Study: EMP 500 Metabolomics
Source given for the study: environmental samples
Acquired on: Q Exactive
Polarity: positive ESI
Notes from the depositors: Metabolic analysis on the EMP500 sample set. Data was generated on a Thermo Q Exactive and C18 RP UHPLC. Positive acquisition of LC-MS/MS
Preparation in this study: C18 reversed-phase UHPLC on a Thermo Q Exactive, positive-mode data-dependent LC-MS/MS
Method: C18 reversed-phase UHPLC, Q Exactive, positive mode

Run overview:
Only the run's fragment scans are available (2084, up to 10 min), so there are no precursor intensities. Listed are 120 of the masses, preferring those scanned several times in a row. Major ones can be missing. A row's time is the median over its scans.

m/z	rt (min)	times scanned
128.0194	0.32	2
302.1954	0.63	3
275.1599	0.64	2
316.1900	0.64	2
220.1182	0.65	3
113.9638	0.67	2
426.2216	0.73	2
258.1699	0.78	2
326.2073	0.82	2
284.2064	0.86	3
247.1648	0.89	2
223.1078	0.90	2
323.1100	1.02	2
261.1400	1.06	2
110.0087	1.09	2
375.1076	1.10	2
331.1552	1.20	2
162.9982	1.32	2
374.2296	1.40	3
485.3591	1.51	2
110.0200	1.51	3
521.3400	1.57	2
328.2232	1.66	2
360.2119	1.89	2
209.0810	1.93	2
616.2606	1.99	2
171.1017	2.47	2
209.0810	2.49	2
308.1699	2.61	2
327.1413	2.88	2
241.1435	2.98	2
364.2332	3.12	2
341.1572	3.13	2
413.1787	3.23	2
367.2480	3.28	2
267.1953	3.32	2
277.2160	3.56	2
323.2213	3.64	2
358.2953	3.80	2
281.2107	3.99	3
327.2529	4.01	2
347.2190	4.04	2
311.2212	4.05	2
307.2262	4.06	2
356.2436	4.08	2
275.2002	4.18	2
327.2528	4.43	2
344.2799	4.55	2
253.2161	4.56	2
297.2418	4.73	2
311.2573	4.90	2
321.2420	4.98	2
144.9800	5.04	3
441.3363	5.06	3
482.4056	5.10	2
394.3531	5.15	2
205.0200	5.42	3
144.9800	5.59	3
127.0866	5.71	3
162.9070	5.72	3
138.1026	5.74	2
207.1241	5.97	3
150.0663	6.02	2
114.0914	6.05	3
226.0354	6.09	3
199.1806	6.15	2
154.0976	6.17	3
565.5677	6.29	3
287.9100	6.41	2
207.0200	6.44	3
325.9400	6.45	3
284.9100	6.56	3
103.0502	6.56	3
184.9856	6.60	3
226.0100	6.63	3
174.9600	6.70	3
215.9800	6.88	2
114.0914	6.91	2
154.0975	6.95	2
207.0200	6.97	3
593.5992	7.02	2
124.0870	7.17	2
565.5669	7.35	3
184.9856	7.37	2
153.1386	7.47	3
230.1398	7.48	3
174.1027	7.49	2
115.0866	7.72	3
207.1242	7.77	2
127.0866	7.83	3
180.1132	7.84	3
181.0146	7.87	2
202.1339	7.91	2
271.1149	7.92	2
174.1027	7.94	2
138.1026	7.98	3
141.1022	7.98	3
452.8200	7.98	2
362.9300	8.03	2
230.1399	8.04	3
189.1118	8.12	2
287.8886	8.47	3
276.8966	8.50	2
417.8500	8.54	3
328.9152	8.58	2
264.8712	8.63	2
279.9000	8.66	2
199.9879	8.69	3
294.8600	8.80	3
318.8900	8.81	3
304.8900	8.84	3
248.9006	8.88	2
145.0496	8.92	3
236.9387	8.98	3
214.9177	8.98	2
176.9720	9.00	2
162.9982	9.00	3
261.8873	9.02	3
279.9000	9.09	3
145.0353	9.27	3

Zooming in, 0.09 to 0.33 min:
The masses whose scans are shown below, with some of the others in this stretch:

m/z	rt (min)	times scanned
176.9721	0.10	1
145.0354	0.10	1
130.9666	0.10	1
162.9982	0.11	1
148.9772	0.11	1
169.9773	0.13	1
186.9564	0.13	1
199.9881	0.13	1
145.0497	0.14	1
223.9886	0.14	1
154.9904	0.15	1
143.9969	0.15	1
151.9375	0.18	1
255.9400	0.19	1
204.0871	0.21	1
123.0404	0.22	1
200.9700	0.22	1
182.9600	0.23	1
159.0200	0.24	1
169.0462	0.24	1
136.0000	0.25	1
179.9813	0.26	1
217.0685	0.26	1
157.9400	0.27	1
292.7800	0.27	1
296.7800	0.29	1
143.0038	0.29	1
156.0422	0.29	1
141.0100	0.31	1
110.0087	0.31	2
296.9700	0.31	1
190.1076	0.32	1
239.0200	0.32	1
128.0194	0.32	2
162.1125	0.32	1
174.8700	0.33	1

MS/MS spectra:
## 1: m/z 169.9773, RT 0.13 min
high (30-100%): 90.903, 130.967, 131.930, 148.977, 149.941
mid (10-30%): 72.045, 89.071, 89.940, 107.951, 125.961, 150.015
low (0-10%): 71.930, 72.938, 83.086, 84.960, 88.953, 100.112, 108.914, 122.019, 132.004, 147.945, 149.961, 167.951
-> Likely inorganic or metal-containing ion. Estimated probability 0.80.

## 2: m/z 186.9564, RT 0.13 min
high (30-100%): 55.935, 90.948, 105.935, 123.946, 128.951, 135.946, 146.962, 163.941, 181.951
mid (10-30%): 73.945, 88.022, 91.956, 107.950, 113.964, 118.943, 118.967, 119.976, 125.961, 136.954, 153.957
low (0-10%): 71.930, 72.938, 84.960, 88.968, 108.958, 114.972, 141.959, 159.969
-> Likely inorganic or metal-containing ion. Estimated probability 0.80.

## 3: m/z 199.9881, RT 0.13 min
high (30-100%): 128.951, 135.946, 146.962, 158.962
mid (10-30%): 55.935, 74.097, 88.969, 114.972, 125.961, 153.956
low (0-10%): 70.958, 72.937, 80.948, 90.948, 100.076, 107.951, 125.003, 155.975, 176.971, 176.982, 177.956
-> Likely inorganic or metal-containing ion. Estimated probability 0.80.

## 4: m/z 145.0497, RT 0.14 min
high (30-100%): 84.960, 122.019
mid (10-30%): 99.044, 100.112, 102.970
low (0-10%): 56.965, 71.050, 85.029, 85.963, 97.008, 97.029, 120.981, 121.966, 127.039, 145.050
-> Tentative composition C6H9O4+. Much of the strong signal is not assigned to this ion.

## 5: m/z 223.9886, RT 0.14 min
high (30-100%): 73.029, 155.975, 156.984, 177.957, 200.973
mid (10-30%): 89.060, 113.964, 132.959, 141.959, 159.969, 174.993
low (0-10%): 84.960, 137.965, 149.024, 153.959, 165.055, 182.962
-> Likely inorganic or metal-containing ion. Estimated probability 0.80.

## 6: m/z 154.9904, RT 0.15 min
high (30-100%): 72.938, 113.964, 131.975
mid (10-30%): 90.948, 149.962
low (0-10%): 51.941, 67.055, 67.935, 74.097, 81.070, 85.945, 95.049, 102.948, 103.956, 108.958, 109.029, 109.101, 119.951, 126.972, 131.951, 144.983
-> Likely inorganic or metal-containing ion. Estimated probability 0.80.

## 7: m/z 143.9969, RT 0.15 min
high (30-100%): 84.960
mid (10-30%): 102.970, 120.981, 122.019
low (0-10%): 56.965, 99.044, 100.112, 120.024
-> Likely inorganic or metal-containing ion. Estimated probability 0.80.

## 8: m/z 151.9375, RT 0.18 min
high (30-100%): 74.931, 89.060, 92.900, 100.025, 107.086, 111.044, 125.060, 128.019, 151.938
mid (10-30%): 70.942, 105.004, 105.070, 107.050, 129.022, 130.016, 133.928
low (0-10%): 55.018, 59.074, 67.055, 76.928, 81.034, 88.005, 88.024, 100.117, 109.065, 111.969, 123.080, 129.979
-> Neutral losses: H2O to 133.928.

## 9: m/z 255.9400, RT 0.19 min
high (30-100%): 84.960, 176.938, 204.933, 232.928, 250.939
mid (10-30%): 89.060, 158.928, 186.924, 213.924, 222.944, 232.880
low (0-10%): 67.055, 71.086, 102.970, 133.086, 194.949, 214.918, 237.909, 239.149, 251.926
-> Likely inorganic or metal-containing ion. Estimated probability 0.80.

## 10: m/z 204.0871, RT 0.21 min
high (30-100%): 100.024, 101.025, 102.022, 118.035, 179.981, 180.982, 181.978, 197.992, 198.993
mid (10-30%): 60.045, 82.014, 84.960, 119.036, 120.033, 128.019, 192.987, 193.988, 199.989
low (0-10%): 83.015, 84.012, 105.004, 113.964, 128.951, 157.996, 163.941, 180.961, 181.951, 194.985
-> Composition C8H14NO5+; not identified further. This scan alone may not settle the call. Much of the strong signal is not assigned to this ion.

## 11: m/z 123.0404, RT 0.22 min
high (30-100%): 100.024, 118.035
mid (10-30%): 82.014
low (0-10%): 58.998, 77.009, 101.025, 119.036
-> Reads as magnesium adduct ion (MgC4H7N2O+). Estimated probability 0.89.

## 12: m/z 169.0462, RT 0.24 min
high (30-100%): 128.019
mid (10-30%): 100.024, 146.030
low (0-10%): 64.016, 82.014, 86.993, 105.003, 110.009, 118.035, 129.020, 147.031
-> Reads as magnesium adduct ion (MgC5H9N2O3+). Estimated probability 0.93.

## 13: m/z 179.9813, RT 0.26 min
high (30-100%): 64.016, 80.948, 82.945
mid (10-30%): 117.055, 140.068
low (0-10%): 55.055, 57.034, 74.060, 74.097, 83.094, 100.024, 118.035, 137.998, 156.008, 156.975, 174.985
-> No confident match or formula.

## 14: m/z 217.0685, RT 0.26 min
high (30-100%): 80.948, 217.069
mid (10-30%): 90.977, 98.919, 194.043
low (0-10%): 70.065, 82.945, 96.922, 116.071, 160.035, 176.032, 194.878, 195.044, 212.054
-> Composition C7H14NaO6+; not identified further. This scan alone may not settle the call. Much of the strong signal is not assigned to this ion.

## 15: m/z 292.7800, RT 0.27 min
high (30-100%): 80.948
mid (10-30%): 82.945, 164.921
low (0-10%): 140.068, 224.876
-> Likely inorganic or metal-containing ion. Estimated probability 0.80.

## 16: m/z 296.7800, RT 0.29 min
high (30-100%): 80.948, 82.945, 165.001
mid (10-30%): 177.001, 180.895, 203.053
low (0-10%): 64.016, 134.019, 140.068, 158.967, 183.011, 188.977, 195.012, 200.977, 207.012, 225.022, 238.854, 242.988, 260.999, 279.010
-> Likely inorganic or metal-containing ion. This scan alone may not settle the call. Estimated probability 0.67.

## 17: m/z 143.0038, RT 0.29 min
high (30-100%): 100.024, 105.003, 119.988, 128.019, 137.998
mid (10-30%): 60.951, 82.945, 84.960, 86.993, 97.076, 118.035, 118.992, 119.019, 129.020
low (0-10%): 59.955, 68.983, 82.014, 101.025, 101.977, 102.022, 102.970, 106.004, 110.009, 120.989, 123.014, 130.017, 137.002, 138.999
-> Reads as calcium adduct ion (CaC7H5N+). Estimated probability 0.60.

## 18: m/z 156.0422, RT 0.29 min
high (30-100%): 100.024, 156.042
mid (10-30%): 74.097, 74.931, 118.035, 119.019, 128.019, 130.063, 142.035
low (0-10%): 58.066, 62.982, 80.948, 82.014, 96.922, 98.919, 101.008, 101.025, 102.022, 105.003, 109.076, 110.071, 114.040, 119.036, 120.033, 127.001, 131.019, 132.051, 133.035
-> Tentative composition C3H11NO4P+. This scan alone may not settle the call. Much of the strong signal is not assigned to this ion.

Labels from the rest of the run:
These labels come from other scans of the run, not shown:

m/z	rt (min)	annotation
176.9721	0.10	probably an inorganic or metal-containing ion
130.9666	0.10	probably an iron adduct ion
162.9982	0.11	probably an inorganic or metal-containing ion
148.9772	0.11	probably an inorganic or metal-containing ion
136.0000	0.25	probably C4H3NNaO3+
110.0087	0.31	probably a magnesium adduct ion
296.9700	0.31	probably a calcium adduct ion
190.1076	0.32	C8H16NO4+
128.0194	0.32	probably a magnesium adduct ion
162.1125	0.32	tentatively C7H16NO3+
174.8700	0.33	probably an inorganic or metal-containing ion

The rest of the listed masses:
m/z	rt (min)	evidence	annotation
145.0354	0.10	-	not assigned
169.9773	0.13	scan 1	probably an inorganic or metal-containing ion
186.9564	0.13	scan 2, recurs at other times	probably an inorganic or metal-containing ion (perhaps background, or a peak's tail)
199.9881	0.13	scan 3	probably an inorganic or metal-containing ion
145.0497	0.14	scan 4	tentatively C6H9O4+ (the spectrum may be mixed)
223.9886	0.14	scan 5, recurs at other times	probably an inorganic or metal-containing ion (perhaps background, or a peak's tail)
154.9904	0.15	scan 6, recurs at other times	probably an inorganic or metal-containing ion (perhaps background, or a peak's tail)
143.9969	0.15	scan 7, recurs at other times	probably an inorganic or metal-containing ion (perhaps background, or a peak's tail)
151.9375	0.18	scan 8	not assigned
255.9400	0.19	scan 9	probably an inorganic or metal-containing ion
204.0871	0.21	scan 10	probably C8H14NO5+ (the spectrum may be mixed)
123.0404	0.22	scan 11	probably a magnesium adduct ion
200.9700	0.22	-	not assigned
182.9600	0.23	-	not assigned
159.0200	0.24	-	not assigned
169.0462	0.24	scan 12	probably a magnesium adduct ion
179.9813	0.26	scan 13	not assigned
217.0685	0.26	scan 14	probably C7H14NaO6+ (the spectrum may be mixed)
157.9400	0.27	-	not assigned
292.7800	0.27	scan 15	probably an inorganic or metal-containing ion
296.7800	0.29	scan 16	probably an inorganic or metal-containing ion
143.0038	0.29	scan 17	probably a calcium adduct ion
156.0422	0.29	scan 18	tentatively C3H11NO4P+ (the spectrum may be mixed)
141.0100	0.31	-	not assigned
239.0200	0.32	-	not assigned